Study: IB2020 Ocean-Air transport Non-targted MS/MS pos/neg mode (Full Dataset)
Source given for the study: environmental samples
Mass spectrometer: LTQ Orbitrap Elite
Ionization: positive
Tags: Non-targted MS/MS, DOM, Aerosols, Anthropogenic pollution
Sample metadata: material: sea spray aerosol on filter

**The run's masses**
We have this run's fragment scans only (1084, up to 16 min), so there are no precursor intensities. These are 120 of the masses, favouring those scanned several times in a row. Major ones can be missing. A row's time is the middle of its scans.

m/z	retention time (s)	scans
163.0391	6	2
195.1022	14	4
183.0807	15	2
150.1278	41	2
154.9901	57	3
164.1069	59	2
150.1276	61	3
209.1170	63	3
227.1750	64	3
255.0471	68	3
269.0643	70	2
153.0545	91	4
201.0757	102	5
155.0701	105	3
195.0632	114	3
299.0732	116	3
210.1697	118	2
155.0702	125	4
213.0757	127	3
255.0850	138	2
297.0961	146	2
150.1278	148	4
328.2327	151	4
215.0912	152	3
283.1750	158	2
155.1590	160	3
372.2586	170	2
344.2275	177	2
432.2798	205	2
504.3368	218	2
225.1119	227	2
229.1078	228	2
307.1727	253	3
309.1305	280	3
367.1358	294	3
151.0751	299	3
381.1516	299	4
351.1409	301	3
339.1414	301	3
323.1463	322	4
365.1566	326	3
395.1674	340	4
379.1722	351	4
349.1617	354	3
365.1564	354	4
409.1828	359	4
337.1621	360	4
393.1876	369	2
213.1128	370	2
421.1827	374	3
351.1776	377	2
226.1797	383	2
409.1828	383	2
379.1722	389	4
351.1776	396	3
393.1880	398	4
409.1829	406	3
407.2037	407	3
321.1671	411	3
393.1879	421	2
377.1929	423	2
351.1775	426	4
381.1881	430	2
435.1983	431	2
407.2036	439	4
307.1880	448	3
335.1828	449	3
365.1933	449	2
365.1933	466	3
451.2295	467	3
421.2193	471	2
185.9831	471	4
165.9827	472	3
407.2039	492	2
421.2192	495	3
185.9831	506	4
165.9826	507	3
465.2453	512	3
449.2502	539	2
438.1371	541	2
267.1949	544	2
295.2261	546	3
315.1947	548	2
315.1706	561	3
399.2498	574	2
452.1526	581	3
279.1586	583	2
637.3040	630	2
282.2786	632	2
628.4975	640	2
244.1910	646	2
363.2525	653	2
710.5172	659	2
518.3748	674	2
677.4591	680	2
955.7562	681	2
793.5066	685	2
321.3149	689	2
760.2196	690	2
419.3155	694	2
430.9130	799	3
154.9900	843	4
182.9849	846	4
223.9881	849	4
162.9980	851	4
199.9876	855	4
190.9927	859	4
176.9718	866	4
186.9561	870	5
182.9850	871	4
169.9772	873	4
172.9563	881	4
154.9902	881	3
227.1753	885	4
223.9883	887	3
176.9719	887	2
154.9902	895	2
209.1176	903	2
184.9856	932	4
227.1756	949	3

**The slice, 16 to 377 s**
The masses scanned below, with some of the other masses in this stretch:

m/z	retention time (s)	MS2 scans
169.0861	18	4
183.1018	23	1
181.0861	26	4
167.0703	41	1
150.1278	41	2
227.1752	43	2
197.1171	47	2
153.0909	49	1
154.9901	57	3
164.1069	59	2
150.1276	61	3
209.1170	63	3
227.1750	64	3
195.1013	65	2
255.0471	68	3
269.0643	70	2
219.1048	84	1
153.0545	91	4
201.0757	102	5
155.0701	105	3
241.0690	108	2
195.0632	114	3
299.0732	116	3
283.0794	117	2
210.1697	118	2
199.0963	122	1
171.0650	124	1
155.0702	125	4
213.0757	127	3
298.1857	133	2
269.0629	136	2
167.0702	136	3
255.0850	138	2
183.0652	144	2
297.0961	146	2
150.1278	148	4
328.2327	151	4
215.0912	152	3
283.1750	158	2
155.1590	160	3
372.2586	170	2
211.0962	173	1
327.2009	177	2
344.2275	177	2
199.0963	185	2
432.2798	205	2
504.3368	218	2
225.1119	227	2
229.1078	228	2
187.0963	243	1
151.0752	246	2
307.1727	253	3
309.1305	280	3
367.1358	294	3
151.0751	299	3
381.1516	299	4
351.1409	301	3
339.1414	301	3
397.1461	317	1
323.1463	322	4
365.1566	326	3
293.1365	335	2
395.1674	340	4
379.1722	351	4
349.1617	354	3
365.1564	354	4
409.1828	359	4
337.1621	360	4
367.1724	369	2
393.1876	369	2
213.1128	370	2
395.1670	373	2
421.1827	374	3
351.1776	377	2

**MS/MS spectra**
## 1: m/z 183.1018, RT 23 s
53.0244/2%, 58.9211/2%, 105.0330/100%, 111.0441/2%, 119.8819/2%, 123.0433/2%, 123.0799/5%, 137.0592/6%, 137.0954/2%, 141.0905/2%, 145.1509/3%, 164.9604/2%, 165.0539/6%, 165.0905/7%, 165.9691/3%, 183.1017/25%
Ion C10H15O3+, likely [M+H]+ of C10H14O3; structure open. (p = 0.96).
Peaks: 105.0330 C7H5O+ | 123.0799 C8H11O+ | 137.0592 C8H9O2+ | 165.0905 C10H13O2+ | 183.1017 C10H15O3+ (precursor)

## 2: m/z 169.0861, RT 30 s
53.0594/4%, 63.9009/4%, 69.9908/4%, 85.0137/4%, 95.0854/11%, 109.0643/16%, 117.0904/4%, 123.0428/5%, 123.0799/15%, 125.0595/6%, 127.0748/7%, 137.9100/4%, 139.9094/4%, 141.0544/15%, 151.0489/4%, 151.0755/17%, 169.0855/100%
Ion formula C9H13O3+; adduct and structure open. (p = 0.94).
Peaks: 95.0854 C7H11+ | 109.0643 C7H9O+ | 123.0428 C7H7O2+ | 123.0799 C8H11O+ | 125.0595 C7H9O2+ | 127.0748 C7H11O2+ | 141.0544 C7H9O3+ | 151.0755 C9H11O2+ | 169.0855 C9H13O3+ (precursor)

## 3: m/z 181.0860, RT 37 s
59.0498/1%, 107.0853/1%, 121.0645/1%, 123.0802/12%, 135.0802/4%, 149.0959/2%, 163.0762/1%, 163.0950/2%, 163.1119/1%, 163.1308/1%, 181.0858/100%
Ion C10H13O3+, likely [M+H]+ of C10H12O3; structure open. (p = 0.94).
Peaks: 59.0498 C3H7O+ | 107.0853 C8H11+ | 121.0645 C8H9O+ | 123.0802 C8H11O+ | 135.0802 C9H11O+ | 181.0858 C10H13O3+ (precursor)

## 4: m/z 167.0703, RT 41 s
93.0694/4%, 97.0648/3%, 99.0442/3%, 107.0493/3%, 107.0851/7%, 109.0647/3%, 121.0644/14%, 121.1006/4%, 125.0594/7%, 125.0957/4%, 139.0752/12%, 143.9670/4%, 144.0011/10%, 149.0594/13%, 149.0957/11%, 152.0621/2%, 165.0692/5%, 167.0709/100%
Ion formula C9H11O3+; adduct and structure open. (p = 1.00).
Peaks: 93.0694 C7H9+ | 97.0648 C6H9O+ | 99.0442 C5H7O2+ | 107.0493 C7H7O+ | 109.0647 C7H9O+ | 121.0644 C8H9O+ | 125.0594 C7H9O2+ | 139.0752 C8H11O2+ | 149.0594 C9H9O2+ | 167.0709 C9H11O3+ (precursor)

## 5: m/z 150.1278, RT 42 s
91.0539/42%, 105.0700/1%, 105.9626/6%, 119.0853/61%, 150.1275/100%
Ion formula C10H16N+; adduct and structure open. (p = 1.00). Class: Benzene and substituted derivatives.
Peaks: 91.0539 C7H7+ | 119.0853 C9H11+ | 150.1275 C10H16N+ (precursor)

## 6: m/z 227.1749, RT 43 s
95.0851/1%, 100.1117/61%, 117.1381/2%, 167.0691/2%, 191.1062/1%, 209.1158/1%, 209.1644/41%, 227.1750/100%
Ion formula C12H23N2O2+; adduct and structure open. (p = 1.00).
Peaks: 100.1117 C6H14N+ | 209.1644 C12H21N2O+ | 227.1750 C12H23N2O2+ (precursor)

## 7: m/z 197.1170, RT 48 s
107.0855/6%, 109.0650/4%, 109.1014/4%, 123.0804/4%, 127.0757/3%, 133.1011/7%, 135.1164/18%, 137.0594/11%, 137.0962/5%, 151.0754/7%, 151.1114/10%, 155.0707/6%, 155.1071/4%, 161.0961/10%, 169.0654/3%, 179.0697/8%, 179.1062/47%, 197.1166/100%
Formula C11H16O3, ion [M+H]+. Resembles Loliolide (C1(=O)C=C2C(C)(C)CC(O)CC2(C)O1) but not peak for peak; possibly an isomer. (Benzofurans).
Peaks: 107.0855 C8H11+ | 109.0650 C7H9O+ | 109.1014 C8H13+ | 123.0804 C8H11O+ | 133.1011 C10H13+ | 135.1164 C10H15+ | 137.0594 C8H9O2+ | 137.0962 C9H13O+ | 151.0754 C9H11O2+ | 151.1114 C10H15O+ | 161.0961 C11H13O+ | 179.1062 C11H15O2+ | 197.1166 C11H17O3+ (precursor)

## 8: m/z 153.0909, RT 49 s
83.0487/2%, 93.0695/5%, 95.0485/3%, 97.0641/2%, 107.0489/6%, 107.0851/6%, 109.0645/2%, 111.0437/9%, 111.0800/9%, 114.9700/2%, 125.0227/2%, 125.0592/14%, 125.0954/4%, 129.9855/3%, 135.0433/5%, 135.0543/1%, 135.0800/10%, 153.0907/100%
Ion formula C9H13O2+; adduct and structure open. (p = 1.00).
Peaks: 83.0487 C5H7O+ | 93.0695 C7H9+ | 95.0485 C6H7O+ | 97.0641 C6H9O+ | 107.0489 C7H7O+ | 107.0851 C8H11+ | 109.0645 C7H9O+ | 111.0437 C6H7O2+ | 111.0800 C7H11O+ | 125.0592 C7H9O2+ | 125.0954 C8H13O+ | 135.0800 C9H11O+ | 153.0907 C9H13O2+ (precursor)

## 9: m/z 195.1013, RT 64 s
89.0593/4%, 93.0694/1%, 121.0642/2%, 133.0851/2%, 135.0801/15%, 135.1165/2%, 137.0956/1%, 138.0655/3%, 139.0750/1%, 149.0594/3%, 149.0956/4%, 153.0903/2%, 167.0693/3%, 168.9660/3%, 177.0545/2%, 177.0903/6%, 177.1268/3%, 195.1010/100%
Ion formula C11H15O3+; adduct and structure open. (p = 0.99).
Peaks: 93.0694 C7H9+ | 121.0642 C8H9O+ | 135.0801 C9H11O+ | 137.0956 C9H13O+ | 139.0750 C8H11O2+ | 149.0594 C9H9O2+ | 149.0956 C10H13O+ | 153.0903 C9H13O2+ | 167.0693 C9H11O3+ | 177.0903 C11H13O2+ | 195.1010 C11H15O3+ (precursor)

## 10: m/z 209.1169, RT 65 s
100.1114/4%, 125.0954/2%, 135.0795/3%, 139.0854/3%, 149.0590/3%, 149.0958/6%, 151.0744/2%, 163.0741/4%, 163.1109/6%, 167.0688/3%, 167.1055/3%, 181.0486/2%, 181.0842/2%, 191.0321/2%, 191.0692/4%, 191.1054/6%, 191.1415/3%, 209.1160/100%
Ion formula C12H17O3+; adduct and structure open. (p = 0.99).
Peaks: 125.0954 C8H13O+ | 135.0795 C9H11O+ | 149.0590 C9H9O2+ | 149.0958 C10H13O+ | 151.0744 C9H11O2+ | 163.0741 C10H11O2+ | 163.1109 C11H15O+ | 167.1055 C10H15O2+ | 191.1054 C12H15O2+ | 209.1160 C12H17O3+ (precursor)

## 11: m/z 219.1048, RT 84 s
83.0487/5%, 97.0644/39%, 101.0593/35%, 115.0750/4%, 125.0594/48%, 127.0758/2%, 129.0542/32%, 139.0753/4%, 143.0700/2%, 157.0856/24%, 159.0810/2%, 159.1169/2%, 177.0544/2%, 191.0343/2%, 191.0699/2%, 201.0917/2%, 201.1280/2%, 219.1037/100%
Best ion formula, uncertain: C10H19O3S+. (p = 0.88).
Peaks: 83.0487 C5H7O+ | 97.0644 C6H9O+ | 101.0593 C5H9O2+ | 115.0750 C6H11O2+ | 125.0594 C7H9O2+ | 127.0758 C7H11O2+ | 129.0542 C6H9O3+ | 139.0753 C8H11O2+ | 143.0700 C7H11O3+ | 157.0856 C8H13O3+ | 219.1037 C10H19O3S+ (precursor)

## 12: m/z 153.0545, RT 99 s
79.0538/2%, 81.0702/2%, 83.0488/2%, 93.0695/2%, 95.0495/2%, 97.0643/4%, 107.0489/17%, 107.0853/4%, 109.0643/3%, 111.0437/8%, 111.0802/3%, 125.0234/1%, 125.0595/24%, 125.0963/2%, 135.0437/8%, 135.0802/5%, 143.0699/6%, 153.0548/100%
Ion formula C8H9O3+; adduct and structure open. (p = 1.00).
Peaks: 79.0538 C6H7+ | 81.0702 C6H9+ | 83.0488 C5H7O+ | 95.0495 C6H7O+ | 97.0643 C6H9O+ | 107.0489 C7H7O+ | 109.0643 C7H9O+ | 111.0437 C6H7O2+ | 125.0234 C6H5O3+ | 125.0595 C7H9O2+ | 135.0437 C8H7O2+ | 153.0548 C8H9O3+ (precursor)

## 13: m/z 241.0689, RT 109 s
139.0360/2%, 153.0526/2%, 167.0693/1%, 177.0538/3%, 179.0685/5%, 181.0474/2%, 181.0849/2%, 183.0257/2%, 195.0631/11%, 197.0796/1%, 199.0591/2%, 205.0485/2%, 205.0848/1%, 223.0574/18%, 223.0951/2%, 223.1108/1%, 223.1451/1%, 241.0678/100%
Ion C9H14NaO6+, likely [M+Na]+ of C9H14O6; structure open. (p = 0.93).
Peaks: 139.0360 C5H8NaO3+ | 153.0526 C6H10NaO3+ | 167.0693 C9H11O3+ | 181.0474 C7H10NaO4+ | 183.0257 C6H8NaO5+ | 195.0631 C8H12NaO4+ | 199.0591 C9H11O5+ | 223.0574 C9H12NaO5+ | 241.0678 C9H14NaO6+ (precursor)

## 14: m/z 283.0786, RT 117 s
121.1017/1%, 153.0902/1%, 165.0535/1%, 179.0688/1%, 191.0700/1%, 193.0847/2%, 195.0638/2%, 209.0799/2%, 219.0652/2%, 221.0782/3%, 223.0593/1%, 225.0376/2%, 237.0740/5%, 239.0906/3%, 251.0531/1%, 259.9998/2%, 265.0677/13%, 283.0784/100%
Ion C11H16NaO7+, likely [M+Na]+ of C11H16O7; structure open. (p = 0.95).
Peaks: 121.1017 C9H13+ | 153.0902 C9H13O2+ | 165.0535 C9H9O3+ | 179.0688 C10H11O3+ | 191.0700 C11H11O3+ | 195.0638 C10H11O4+ | 209.0799 C11H13O4+ | 221.0782 C10H14NaO4+ | 223.0593 C11H11O5+ | 265.0677 C11H14NaO6+ | 283.0784 C11H16NaO7+ (precursor)

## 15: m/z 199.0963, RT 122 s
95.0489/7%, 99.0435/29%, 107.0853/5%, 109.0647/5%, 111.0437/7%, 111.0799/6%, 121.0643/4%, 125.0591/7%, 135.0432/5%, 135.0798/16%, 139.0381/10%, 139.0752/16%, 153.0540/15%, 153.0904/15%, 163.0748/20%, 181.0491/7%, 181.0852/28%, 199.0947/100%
Ion C10H15O4+, likely [M+H]+ of C10H14O4; structure open. (p = 0.83).
Peaks: 95.0489 C6H7O+ | 99.0435 C5H7O2+ | 107.0853 C8H11+ | 109.0647 C7H9O+ | 111.0437 C6H7O2+ | 111.0799 C7H11O+ | 121.0643 C8H9O+ | 125.0591 C7H9O2+ | 135.0432 C8H7O2+ | 135.0798 C9H11O+ | 139.0381 C7H7O3+ | 139.0752 C8H11O2+ | 153.0540 C8H9O3+ | 153.0904 C9H13O2+ | 163.0748 C10H11O2+ | 181.0852 C10H13O3+ | 199.0947 C10H15O4+ (precursor)
Possible structures for C10H14O4 [M+H]+ (probability): 1-(2-methyl-5-oxooxolan-2-yl)pentane-1,4-dione, CC(=O)CCC(=O)C1(C)CCC(=O)O1 0.20 | other 0.80

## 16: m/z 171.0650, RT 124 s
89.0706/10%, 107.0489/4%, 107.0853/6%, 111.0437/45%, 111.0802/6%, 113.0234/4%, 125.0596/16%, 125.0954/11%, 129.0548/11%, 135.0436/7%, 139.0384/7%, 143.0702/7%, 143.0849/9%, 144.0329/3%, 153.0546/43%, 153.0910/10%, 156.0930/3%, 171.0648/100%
Ion C8H11O4+, likely [M+H]+ of C8H10O4; structure open. (p = 0.84).
Peaks: 107.0489 C7H7O+ | 111.0437 C6H7O2+ | 113.0234 C5H5O3+ | 125.0596 C7H9O2+ | 129.0548 C6H9O3+ | 135.0436 C8H7O2+ | 139.0384 C7H7O3+ | 143.0702 C7H11O3+ | 153.0546 C8H9O3+ | 171.0648 C8H11O4+ (precursor)

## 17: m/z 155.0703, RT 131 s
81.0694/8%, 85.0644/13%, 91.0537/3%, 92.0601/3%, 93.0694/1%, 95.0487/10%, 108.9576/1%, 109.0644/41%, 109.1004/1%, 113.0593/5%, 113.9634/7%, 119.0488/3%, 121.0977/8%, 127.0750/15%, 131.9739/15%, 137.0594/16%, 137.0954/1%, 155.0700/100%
Ion formula C8H11O3+; adduct and structure open. (p = 0.99).
Peaks: 81.0694 C6H9+ | 85.0644 C5H9O+ | 91.0537 C7H7+ | 95.0487 C6H7O+ | 109.0644 C7H9O+ | 113.0593 C6H9O2+ | 119.0488 C8H7O+ | 127.0750 C7H11O2+ | 137.0594 C8H9O2+ | 155.0700 C8H11O3+ (precursor)

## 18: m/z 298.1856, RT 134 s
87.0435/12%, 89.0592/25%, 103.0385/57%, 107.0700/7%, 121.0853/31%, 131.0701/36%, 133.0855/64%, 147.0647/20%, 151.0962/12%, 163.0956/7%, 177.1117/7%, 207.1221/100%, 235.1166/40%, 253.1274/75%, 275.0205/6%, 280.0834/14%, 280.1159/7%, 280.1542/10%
Ion C12H28NO7+, likely [M+NH4]+ of C12H24O7; structure open. (p = 0.96). Class: Carboxylic acids and derivatives.
Peaks: 87.0435 C4H7O2+ | 89.0592 C4H9O2+ | 103.0385 C4H7O3+ | 107.0700 C4H11O3+ | 121.0853 C5H13O3+ | 131.0701 C6H11O3+ | 133.0855 C6H13O3+ | 147.0647 C6H11O4+ | 151.0962 C6H15O4+ | 163.0956 C7H15O4+ | 177.1117 C8H17O4+ | 207.1221 C9H19O5+ | 235.1166 C10H19O6+ | 253.1274 C10H21O7+
Possible structures for C12H24O7 [M+NH4]+ (probability): CCOC(=O)COCCOCCOCCOCCO 0.48 | other 0.52

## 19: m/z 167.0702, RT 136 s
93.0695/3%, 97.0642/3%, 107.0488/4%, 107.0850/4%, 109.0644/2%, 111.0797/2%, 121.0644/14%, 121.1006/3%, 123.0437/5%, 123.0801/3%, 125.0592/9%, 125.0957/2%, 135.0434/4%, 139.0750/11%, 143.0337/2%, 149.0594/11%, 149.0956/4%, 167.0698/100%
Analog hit: 3,4-dihydroxyphenylglycol | OCC(O)c1ccc(O)c(O)c1 | [M+H-H2O]+ | delta +14.0157 | +CH2. Ion formula C9H11O3+. The scaffold is a hypothesis.
Peaks: 93.0695 C7H9+ | 97.0642 C6H9O+ | 107.0488 C7H7O+ | 109.0644 C7H9O+ | 111.0797 C7H11O+ | 121.0644 C8H9O+ | 123.0437 C7H7O2+ | 125.0592 C7H9O2+ | 135.0434 C8H7O2+ | 139.0750 C8H11O2+ | 149.0594 C9H9O2+ | 167.0698 C9H11O3+ (precursor)

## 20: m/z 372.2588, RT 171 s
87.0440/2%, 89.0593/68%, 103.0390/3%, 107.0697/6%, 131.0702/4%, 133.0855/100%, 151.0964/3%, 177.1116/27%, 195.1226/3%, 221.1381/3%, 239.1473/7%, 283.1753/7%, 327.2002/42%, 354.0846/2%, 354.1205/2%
Ion C16H38NO8+, likely [M+NH4]+ of C16H34O8; structure open. (p = 0.94). Class: Organooxygen compounds.
Peaks: 89.0593 C4H9O2+ | 107.0697 C4H11O3+ | 133.0855 C6H13O3+ | 177.1116 C8H17O4+ | 283.1753 C12H27O7+ | 327.2002 C14H31O8+
Possible structures for C16H34O8 [M+NH4]+ (probability): CCOCCOCCOCCOCCOCCOCCOCCO 0.20 | other 0.80

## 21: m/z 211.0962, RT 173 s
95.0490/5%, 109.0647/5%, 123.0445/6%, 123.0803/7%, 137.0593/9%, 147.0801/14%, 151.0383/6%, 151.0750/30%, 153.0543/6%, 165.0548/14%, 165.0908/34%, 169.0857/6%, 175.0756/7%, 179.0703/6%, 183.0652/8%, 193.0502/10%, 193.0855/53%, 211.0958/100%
Ion C11H15O4+, likely [M+H]+ of C11H14O4; structure open. (p = 0.87).
Peaks: 95.0490 C6H7O+ | 109.0647 C7H9O+ | 123.0445 C7H7O2+ | 123.0803 C8H11O+ | 137.0593 C8H9O2+ | 147.0801 C10H11O+ | 151.0383 C8H7O3+ | 151.0750 C9H11O2+ | 153.0543 C8H9O3+ | 165.0548 C9H9O3+ | 165.0908 C10H13O2+ | 169.0857 C9H13O3+ | 175.0756 C11H11O2+ | 179.0703 C10H11O3+ | 183.0652 C9H11O4+ | 193.0855 C11H13O3+ | 211.0958 C11H15O4+ (precursor)

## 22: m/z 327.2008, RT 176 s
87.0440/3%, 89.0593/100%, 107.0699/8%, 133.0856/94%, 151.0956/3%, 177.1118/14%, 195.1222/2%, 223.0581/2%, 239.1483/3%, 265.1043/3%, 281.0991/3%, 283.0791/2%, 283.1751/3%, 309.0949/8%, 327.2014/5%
Ion formula C14H31O8+; adduct and structure open. (p = 1.00).
Peaks: 89.0593 C4H9O2+ | 107.0699 C4H11O3+ | 133.0856 C6H13O3+ | 177.1118 C8H17O4+ | 327.2014 C14H31O8+ (precursor)

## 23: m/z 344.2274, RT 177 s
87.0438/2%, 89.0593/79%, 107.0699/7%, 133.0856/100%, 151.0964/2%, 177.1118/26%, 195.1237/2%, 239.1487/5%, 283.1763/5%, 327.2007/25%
heptaethylene glycol, OCCOCCOCCOCCOCCOCCOCCO; C14H30O8, [M+NH4]+. No standard was run. (p = 0.96). Class: Organooxygen compounds.
Peaks: 89.0593 C4H9O2+ from *CCOCCO | 107.0699 C4H11O3+ from *OCCOCCO | 133.0856 C6H13O3+ from *CCOCCOCCO | 177.1118 C8H17O4+ from *CCOCCOCCOCCO | 239.1487 C10H23O6+ from *OCCOCCOCCOCCOCCO | 327.2007 C14H31O8+
Possible structures for C14H30O8 [M+NH4]+ (probability): heptaethylene glycol, OCCOCCOCCOCCOCCOCCOCCO 0.96 | other 0.04

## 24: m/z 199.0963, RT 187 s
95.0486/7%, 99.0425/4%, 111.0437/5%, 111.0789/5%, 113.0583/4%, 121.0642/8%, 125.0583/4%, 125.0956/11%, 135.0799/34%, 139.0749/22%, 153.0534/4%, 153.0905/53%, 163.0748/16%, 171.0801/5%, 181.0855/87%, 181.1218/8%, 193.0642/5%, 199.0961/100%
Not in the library, but it fragments like Terrein (CC=CC1=CC(=O)C(O)C1O) offset by +44.0262 = +C2H4O. Formula C10H14O4, [M+H]+. The scaffold is a hypothesis.
Peaks: 95.0486 C6H7O+ | 111.0437 C6H7O2+ | 125.0956 C8H13O+ | 135.0799 C9H11O+ | 139.0749 C8H11O2+ | 153.0905 C9H13O2+ | 163.0748 C10H11O2+ | 181.0855 C10H13O3+ | 199.0961 C10H15O4+ (precursor)

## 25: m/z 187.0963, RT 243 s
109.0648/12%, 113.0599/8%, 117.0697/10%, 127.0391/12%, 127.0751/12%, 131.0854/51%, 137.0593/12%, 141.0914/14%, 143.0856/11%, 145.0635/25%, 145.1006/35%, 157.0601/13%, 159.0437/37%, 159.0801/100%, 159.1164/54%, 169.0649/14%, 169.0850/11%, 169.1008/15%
Ion formula C9H15O4+; adduct and structure open. Another ion of the same compound would help confirm this.

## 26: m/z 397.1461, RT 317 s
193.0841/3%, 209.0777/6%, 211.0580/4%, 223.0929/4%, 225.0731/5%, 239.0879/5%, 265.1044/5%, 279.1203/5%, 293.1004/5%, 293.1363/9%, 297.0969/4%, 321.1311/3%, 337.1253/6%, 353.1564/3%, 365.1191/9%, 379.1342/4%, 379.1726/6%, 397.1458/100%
Best ion formula, uncertain: C17H26NaO9+. (p = 0.74).
Peaks: 209.0777 C9H14NaO4+ | 211.0580 C8H12NaO5+ | 223.0929 C10H16NaO4+ | 225.0731 C9H14NaO5+ | 239.0879 C10H16NaO5+ | 265.1044 C12H18NaO5+ | 279.1203 C13H20NaO5+ | 293.1004 C15H17O6+ | 297.0969 C14H17O7+ | 337.1253 C15H22NaO7+ | 353.1564 C16H26NaO7+ | 365.1191 C16H22NaO8+ | 397.1458 C17H26NaO9+ (precursor)

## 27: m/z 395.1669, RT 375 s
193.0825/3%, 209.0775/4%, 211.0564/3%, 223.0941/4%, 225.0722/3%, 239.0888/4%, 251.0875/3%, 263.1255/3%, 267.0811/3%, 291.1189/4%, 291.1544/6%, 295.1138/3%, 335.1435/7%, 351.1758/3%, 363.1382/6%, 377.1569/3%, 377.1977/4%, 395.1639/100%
Losses from the precursor: H2O to 377.1569, CO2 to 351.1758, C5H8O4 to 263.1255.

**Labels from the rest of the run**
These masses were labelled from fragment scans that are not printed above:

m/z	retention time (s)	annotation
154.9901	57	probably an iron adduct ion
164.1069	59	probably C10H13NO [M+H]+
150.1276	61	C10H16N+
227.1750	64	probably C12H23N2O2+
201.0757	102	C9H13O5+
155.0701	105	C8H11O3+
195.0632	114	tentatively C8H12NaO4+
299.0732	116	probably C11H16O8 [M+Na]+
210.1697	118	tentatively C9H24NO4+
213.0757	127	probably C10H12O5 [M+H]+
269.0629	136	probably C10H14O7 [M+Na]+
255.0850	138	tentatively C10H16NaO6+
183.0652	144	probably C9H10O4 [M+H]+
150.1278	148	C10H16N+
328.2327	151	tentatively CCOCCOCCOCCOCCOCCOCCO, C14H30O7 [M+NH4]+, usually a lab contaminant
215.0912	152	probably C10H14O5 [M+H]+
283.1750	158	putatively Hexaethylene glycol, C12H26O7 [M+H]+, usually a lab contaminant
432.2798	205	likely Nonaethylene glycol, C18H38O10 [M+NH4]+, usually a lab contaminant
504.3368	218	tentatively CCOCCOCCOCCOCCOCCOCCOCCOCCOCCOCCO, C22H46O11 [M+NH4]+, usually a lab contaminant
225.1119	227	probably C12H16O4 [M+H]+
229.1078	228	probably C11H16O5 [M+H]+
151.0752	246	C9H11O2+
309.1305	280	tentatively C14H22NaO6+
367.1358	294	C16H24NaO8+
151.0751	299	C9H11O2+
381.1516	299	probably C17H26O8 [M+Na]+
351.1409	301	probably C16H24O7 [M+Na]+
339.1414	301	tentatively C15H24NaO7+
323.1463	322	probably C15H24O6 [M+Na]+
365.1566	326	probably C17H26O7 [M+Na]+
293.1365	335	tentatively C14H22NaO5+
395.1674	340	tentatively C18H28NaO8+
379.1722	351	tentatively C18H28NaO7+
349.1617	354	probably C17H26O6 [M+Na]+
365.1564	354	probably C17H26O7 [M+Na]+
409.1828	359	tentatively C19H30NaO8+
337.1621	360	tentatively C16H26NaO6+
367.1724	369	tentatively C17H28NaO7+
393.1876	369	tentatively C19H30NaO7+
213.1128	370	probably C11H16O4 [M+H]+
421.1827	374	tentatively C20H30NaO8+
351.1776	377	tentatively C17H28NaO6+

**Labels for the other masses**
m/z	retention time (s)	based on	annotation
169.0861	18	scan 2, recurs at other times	C9H13O3+ (perhaps background, or a peak's tail)
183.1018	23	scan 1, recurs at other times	probably C10H14O3 [M+H]+ (perhaps background, or a peak's tail)
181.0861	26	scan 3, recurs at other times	probably C10H12O3 [M+H]+ (perhaps background, or a peak's tail)
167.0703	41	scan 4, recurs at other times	C9H11O3+ (perhaps background, or a peak's tail)
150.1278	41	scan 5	C10H16N+
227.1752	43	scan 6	C12H23N2O2+
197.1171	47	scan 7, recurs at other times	tentatively Loliolide or an isomer, C11H16O3 [M+H]+ (perhaps background, or a peak's tail)
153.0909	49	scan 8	C9H13O2+
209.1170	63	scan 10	C12H17O3+
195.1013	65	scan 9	C11H15O3+
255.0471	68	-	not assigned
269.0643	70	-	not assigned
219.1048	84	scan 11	tentatively C10H19O3S+
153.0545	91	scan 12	C8H9O3+
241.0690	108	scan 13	probably C9H14O6 [M+Na]+
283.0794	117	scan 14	probably C11H16O7 [M+Na]+
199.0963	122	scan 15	probably C10H14O4 [M+H]+
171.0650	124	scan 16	probably C8H10O4 [M+H]+
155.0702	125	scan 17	C8H11O3+
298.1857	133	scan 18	probably C12H24O7 [M+NH4]+
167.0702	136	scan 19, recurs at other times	C9H11O3+ (perhaps background, or a peak's tail)
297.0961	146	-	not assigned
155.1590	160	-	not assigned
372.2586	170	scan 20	probably C16H34O8 [M+NH4]+, in a PEG-type series, so probably a contaminant
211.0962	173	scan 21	probably C11H14O4 [M+H]+
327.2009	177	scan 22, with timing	probably [M+H]+ of the molecule that gives 344.2275 (heptaethylene glycol), usually a lab contaminant
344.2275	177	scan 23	heptaethylene glycol, C14H30O8 [M+NH4]+, usually a lab contaminant
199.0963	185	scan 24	probably C10H14O4 [M+H]+
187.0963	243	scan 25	probably C9H15O4+
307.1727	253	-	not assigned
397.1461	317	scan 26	tentatively C17H26NaO9+
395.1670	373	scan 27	not assigned

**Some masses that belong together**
- At 177 s, 2 masses probably come from one molecule, heptaethylene glycol (C14H30O8), usually a lab contaminant: 344.2275 [M+NH4]+ and 327.2009 [M+H]+.